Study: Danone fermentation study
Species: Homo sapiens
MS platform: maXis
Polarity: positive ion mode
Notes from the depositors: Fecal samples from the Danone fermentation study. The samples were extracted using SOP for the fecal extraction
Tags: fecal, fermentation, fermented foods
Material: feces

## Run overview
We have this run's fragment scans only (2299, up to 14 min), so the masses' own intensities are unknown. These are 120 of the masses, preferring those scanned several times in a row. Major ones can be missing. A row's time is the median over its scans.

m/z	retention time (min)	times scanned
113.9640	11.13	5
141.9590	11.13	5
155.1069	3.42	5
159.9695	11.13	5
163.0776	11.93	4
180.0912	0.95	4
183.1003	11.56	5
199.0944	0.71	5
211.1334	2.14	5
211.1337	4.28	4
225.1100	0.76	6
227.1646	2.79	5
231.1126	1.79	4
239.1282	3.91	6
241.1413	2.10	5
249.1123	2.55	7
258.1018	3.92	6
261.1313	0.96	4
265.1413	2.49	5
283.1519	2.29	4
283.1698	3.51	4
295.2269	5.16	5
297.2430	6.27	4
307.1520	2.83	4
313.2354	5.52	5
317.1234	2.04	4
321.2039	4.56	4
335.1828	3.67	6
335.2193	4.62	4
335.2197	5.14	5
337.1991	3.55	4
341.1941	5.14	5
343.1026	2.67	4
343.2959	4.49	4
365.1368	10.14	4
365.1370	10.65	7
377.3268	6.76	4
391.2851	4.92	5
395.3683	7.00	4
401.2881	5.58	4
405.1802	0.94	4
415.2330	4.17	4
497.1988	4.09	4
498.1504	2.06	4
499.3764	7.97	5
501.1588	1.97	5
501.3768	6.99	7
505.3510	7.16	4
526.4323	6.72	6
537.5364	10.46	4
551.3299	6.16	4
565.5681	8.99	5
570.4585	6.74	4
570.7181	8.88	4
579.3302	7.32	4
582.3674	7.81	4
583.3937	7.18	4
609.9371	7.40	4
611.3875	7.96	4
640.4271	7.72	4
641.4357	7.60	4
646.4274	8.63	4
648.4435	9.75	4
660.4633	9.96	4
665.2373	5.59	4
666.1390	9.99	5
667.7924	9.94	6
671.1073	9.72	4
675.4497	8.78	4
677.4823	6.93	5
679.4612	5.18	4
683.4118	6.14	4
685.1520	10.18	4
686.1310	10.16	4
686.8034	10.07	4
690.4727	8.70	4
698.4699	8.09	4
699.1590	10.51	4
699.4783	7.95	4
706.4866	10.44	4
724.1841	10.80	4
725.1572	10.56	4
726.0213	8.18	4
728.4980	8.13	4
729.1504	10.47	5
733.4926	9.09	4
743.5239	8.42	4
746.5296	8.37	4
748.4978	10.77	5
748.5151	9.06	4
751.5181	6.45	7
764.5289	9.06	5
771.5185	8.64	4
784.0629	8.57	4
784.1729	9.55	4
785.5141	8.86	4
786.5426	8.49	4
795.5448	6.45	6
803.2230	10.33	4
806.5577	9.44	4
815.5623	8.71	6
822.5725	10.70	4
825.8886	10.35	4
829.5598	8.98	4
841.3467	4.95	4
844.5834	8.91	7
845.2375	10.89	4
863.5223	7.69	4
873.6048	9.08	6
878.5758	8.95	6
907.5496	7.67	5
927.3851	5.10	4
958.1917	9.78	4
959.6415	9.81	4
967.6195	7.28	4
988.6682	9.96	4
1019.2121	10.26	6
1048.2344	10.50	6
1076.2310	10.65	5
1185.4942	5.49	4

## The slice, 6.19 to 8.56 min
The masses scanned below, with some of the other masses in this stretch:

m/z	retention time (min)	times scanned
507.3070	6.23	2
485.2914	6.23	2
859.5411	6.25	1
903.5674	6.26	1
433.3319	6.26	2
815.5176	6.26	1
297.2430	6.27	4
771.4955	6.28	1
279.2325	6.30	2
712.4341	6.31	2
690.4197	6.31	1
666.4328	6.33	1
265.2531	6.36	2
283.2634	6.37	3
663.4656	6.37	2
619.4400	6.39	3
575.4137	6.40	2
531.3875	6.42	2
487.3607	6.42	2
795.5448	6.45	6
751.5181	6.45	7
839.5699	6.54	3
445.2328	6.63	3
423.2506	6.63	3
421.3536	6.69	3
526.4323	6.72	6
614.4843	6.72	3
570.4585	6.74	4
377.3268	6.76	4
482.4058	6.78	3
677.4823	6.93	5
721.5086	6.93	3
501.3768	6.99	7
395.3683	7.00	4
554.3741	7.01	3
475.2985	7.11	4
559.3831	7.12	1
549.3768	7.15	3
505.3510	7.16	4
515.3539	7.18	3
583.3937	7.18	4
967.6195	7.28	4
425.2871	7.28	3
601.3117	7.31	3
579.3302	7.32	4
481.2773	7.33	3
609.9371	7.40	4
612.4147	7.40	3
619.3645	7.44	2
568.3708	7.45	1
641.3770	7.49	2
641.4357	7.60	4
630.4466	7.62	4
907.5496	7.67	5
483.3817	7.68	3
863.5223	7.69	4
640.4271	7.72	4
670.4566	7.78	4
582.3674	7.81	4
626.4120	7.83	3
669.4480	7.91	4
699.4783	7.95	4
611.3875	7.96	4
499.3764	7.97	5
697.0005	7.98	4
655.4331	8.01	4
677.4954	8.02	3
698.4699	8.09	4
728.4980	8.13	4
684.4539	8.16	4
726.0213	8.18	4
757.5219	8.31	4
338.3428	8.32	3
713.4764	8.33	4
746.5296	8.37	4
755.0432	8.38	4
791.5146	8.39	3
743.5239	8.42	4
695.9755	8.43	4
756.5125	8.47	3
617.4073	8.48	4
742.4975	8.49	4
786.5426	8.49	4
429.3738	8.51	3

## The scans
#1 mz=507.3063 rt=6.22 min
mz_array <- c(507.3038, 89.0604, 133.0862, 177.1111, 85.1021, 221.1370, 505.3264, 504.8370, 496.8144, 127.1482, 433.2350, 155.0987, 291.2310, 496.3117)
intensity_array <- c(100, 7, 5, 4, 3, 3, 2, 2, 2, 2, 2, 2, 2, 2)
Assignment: Low-mass fragments fit 133.0862 C6H13O3+, 127.1482 C9H19+, 89.0604 C4H9O2+. Commonly read as 133.0862 (polyethylene glycol unit), 89.0604 (polyethylene glycol unit), though other structures fit. No confident formula. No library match.

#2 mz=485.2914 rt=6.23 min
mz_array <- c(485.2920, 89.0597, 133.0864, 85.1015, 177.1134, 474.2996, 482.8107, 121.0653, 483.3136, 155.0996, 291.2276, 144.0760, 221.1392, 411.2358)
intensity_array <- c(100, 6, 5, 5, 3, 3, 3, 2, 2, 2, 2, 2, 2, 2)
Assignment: Low-mass fragments fit 144.0760 C5H10N3O2+, 133.0864 C6H13O3+, 121.0653 C8H9O+, 89.0597 C4H9O2+, 85.1015 C6H13+. Commonly read as 133.0864 (polyethylene glycol unit), 89.0597 (polyethylene glycol unit), though other structures fit. No confident formula. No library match.

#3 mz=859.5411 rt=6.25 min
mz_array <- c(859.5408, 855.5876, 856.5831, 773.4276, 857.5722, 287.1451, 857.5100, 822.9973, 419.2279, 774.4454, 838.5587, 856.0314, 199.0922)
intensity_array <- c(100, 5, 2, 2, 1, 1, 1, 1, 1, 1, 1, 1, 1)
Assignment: Tentative composition C43H80NaO15+. This scan alone may not settle the call.

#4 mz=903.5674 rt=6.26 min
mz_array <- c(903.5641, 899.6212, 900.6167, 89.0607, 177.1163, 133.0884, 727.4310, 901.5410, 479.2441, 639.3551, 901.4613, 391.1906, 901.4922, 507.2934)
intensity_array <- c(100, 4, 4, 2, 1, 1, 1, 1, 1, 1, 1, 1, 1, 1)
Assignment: Tentative composition C45H84NaO16+. This ion alone may not settle the call.

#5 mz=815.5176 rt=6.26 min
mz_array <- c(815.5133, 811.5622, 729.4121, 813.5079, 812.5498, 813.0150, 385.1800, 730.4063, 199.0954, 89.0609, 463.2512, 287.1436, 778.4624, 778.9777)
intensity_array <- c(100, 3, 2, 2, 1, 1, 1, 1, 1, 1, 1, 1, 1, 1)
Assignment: Tentative composition C41H76NaO14+. This ion alone may not settle the call.

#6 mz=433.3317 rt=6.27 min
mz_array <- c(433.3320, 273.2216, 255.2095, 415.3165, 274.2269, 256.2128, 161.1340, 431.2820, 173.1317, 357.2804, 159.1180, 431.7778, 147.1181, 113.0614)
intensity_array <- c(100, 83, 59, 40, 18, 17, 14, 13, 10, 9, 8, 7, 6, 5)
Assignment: The ion is C27H45O4+. This scan alone may not settle the call. Confidence 0.97.
Peaks:
173.1317 = C13H17+
255.2095 = C19H27+
273.2216 = C19H29O+
357.2804 = C24H37O2+
433.3320 = C27H45O4+ precursor
Possible structures for C27H44O4 [M+H]+ (probability):
CC1COC(C2(O)OC3CC4C5CCC6CC(O)CCC6(C)C5CCC4(C)C3C2C)C1, p=0.13
CC1COC2(OC3CC4C5CCC6CC(O)CCC6(C)C5CCC4(C)C3C2C)C1CO, p=0.10
Barbourgenin, CC1C2C(CC3C4CCC5CC(O)CCC5(C)C4CCC32C)OC12CCC(CO)CO2, p=0.04
CC1COC2(OC3CC4C5CCC6CC(O)CCC6(C)C5CCC4(C)C3C2C)C(O)C1, p=0.04
other, p=0.69

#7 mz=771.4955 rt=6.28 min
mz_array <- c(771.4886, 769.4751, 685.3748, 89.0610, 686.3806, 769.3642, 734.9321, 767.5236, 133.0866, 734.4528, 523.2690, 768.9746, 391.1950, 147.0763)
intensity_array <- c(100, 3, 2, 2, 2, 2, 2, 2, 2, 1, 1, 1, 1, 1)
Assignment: Low-mass fragments fit 147.0763 C5H11N2O3+, 133.0866 C6H13O3+. Commonly read as 133.0866 (polyethylene glycol unit), though other structures fit. No confident formula. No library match.

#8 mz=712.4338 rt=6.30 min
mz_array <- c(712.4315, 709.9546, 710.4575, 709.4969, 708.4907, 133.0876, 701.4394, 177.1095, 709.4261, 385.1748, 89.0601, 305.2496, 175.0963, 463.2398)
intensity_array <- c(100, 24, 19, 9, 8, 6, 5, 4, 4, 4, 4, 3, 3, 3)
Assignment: Low-mass fragments fit 89.0601 C4H9O2+. Commonly read as 89.0601 (polyethylene glycol unit), though other structures fit. No confident formula. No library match.

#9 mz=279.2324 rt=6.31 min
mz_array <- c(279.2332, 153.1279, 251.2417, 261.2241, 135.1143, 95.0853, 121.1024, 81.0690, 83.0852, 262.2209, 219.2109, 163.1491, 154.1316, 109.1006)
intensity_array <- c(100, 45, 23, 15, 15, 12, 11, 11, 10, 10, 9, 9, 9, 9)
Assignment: The ion is C18H31O2+. This scan alone may not settle the call.

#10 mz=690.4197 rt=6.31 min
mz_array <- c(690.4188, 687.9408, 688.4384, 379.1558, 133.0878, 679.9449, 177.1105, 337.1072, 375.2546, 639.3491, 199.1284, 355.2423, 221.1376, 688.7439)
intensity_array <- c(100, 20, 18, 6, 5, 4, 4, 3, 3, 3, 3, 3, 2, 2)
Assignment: No confident formula. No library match.

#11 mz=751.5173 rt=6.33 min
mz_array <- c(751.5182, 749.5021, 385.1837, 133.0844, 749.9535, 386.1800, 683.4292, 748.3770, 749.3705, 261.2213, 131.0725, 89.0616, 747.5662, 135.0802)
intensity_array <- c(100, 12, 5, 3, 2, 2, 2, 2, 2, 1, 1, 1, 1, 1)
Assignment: Tentative composition C37H76NaO13+. This ion alone may not settle the call.

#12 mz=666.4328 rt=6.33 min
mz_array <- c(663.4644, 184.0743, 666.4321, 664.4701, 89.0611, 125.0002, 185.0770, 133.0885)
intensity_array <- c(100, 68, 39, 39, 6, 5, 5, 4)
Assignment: The ion is C33H65NO10P+. This scan alone may not settle the call. Much of the strong signal is not assigned to this ion.

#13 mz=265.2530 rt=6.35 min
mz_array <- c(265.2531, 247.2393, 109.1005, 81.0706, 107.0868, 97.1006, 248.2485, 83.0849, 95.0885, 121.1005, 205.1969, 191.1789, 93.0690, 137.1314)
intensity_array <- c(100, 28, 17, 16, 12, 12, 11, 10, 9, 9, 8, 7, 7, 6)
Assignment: The ion is C18H33O+.

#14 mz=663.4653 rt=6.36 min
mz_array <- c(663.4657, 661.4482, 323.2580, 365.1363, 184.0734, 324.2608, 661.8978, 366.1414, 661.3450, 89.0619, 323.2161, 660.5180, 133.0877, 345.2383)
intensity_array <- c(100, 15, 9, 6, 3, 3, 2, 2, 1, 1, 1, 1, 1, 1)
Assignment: Tentative composition C33H68NaO11+. This ion alone may not settle the call.

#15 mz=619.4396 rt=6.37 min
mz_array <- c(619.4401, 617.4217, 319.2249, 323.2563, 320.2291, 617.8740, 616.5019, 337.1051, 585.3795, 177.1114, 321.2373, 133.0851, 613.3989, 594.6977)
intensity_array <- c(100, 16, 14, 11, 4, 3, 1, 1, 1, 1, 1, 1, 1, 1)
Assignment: C31H64NaO10+; most likely C31H64O10 as [M+Na]+. No structure assigned. This ion alone may not settle the call. Confidence 0.76.
Peaks:
133.0851 = C6H13O3+
177.1114 = C8H17O4+
619.4401 = C31H64NaO10+ precursor

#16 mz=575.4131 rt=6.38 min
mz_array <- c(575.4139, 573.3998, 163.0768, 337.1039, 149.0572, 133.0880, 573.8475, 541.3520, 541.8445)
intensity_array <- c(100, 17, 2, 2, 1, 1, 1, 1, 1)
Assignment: The ion is C29H60NaO9+. This ion alone may not settle the call.

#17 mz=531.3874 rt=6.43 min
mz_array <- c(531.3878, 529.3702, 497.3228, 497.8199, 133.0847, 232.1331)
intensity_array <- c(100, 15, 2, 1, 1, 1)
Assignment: Tentative composition C27H56NaO8+. This ion alone may not settle the call.

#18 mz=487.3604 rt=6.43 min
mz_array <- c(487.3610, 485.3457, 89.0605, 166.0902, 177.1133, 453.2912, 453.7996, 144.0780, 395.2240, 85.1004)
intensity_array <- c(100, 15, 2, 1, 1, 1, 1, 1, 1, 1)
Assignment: Tentative composition C25H52NaO7+. This ion alone may not settle the call.

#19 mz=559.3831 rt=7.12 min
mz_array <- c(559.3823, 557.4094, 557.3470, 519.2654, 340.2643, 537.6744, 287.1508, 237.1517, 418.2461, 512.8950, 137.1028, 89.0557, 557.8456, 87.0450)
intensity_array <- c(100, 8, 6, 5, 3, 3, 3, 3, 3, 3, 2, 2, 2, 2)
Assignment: No confident formula. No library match.

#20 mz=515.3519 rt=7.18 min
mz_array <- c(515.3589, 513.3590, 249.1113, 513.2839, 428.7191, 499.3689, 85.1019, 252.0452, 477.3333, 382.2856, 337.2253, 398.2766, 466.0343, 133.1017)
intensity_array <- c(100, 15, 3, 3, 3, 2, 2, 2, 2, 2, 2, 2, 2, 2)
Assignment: Low-mass fragments fit 133.1017 C10H13+, 85.1019 C6H13+. No confident formula. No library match.

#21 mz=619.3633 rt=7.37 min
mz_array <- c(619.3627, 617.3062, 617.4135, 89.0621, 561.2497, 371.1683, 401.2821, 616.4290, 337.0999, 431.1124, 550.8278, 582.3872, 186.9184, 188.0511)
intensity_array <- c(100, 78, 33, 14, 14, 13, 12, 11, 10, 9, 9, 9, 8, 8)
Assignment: No confident formula. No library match.

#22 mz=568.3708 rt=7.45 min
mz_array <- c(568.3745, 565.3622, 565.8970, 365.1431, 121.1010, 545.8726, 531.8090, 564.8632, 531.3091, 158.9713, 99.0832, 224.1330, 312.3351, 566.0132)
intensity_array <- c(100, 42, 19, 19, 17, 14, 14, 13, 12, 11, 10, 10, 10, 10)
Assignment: Low-mass fragments fit 121.1010 C9H13+. No confident formula. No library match.

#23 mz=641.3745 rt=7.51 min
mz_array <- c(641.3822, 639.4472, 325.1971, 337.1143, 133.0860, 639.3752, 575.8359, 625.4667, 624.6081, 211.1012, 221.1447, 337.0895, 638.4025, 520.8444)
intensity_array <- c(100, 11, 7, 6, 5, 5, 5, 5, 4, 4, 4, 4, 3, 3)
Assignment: Low-mass fragments fit 133.0860 C6H13O3+. Commonly read as 133.0860 (polyethylene glycol unit), though other structures fit. No confident formula. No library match.

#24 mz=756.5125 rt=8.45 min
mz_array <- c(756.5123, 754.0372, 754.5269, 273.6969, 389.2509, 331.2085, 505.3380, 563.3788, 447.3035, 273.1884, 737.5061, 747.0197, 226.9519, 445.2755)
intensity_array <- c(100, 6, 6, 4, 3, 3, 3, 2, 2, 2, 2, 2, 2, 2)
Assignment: Tentative composition C41H75NO9P+. This scan alone may not settle the call.

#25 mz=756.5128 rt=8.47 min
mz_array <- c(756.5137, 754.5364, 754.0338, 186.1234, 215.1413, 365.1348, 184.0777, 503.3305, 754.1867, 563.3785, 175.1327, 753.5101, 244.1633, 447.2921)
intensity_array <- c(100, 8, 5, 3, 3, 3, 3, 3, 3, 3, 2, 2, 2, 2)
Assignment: Tentative composition C41H75NO9P+. This scan alone may not settle the call.

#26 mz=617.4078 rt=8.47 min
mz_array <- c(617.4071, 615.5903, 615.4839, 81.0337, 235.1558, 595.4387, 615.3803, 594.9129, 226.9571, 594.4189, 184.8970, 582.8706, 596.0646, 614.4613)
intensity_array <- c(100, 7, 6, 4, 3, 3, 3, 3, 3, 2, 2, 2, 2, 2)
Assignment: Tentative composition C36H57O8+. This scan alone may not settle the call.

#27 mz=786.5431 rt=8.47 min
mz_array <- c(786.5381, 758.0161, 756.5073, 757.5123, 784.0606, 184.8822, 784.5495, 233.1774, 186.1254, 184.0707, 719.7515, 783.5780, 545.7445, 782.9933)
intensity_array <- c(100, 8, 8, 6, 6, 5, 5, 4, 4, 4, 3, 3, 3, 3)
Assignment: Tentative composition C46H77NO7P+. This scan alone may not settle the call.

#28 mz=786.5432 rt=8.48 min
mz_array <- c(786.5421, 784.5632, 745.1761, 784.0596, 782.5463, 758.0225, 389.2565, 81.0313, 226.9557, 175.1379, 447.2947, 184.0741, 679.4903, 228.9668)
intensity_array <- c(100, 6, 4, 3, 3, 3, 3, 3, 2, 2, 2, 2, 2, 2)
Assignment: Tentative composition C46H77NO7P+. This scan alone may not settle the call.

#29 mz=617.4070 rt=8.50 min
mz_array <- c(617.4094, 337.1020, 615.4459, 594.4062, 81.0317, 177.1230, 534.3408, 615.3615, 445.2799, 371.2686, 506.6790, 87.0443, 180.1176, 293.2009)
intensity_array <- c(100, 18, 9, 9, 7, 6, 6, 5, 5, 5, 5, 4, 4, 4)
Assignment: Low-mass fragments fit 87.0443 C4H7O2+. No confident formula. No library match.

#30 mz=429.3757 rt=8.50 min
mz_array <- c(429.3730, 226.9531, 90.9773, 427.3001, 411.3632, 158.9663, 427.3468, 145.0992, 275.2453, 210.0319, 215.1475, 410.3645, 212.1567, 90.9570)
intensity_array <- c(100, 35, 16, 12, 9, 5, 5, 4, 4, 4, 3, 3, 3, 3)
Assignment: Precursor loses H2O to 411.3632. No confident formula. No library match.

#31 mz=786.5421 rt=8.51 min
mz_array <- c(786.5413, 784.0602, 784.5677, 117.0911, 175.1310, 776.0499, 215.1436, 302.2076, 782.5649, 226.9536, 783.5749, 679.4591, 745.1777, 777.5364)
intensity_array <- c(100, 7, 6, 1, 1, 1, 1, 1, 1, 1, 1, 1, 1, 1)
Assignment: Tentative composition C46H77NO7P+. This scan alone may not settle the call.

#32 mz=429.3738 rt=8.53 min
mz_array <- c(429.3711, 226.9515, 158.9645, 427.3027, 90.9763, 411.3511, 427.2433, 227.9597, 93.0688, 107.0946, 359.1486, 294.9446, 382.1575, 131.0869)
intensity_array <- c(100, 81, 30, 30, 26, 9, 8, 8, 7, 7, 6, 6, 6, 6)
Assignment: The ion is C29H49O2+. This scan alone may not settle the call. Much of the strong signal is not assigned to this ion.

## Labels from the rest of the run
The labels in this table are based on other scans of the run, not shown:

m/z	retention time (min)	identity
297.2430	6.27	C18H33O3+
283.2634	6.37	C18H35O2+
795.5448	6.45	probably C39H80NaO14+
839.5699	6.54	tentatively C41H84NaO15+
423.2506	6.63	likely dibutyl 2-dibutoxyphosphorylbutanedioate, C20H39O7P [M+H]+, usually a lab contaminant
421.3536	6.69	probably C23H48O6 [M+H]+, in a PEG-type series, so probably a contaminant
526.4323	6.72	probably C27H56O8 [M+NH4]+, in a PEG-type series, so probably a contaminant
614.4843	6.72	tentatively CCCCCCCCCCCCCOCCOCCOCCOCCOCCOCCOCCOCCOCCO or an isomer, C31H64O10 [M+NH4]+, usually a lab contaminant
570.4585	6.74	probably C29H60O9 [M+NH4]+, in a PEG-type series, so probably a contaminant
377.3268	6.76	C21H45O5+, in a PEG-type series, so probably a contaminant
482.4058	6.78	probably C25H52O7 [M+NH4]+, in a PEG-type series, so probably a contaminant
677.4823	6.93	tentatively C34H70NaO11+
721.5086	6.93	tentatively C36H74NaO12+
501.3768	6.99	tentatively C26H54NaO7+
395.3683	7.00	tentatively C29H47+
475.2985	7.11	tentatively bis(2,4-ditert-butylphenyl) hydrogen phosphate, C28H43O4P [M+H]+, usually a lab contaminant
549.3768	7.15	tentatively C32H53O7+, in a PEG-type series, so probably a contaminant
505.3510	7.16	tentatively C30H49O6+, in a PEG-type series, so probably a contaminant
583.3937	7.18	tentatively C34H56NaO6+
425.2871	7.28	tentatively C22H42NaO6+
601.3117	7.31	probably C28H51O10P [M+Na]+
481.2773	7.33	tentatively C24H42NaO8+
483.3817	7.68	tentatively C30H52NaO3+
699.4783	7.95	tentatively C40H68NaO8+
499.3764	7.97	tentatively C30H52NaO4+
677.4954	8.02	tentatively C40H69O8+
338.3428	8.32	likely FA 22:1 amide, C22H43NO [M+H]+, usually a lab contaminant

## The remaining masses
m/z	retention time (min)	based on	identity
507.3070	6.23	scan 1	unlabelled
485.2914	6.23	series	likely an ethoxylated polymer, in a series with steps of C2H4O
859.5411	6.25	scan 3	tentatively C43H80NaO15+
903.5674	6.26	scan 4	tentatively C45H84NaO16+
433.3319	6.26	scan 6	probably C27H45O4+
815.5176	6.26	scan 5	tentatively C41H76NaO14+
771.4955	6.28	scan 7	unlabelled
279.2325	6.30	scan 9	probably C18H31O2+
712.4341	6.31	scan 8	unlabelled
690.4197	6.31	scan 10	unlabelled
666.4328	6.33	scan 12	probably C33H65NO10P+ (the spectrum may be mixed)
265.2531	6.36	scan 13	probably C18H33O+
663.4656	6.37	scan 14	tentatively C33H68NaO11+, in a PEG-type series, so probably a contaminant
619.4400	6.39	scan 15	probably C31H64O10 [M+Na]+, in a PEG-type series, so probably a contaminant
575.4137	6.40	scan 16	probably C29H60NaO9+, in a PEG-type series, so probably a contaminant
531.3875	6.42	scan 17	tentatively C27H56NaO8+, in a PEG-type series, so probably a contaminant
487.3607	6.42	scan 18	tentatively C25H52NaO7+, in a PEG-type series, so probably a contaminant
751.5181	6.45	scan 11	tentatively C37H76NaO13+
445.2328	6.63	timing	probably [M+Na]+ of the molecule that gives 423.2506 (likely dibutyl 2-dibutoxyphosphorylbutanedioate), usually a lab contaminant
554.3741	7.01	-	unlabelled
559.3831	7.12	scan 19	unlabelled
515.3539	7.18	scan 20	unlabelled
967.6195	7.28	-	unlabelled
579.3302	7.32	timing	probably [M+H]+ of the molecule that gives 601.3117 (C28H51O10P)
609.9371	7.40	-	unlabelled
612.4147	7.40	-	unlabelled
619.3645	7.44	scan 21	unlabelled
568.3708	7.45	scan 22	unlabelled
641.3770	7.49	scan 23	unlabelled
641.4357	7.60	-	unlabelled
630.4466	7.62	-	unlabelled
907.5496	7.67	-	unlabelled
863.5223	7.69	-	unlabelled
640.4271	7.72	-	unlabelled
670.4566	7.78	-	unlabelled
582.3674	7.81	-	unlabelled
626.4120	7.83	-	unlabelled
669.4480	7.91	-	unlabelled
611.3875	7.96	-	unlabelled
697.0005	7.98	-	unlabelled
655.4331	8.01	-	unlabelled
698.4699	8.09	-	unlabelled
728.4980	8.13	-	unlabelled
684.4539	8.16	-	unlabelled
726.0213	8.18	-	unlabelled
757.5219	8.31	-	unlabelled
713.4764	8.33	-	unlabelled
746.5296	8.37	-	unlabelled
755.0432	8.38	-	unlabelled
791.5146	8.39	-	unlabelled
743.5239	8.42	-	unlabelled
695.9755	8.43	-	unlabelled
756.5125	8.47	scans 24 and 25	tentatively C41H75NO9P+
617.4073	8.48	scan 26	tentatively C36H57O8+
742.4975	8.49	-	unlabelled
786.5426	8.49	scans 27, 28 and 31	tentatively C46H77NO7P+
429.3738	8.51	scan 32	probably C29H49O2+ (the spectrum may be mixed)

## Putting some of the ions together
- At 6.63 min, 2 masses probably come from one molecule, likely dibutyl 2-dibutoxyphosphorylbutanedioate (C20H39O7P), usually a lab contaminant: 423.2506 [M+H]+ and 445.2328 [M+Na]+.
- At 7.31 min, 2 masses probably come from one molecule, C28H51O10P: 601.3117 [M+Na]+ and 579.3302 [M+H]+.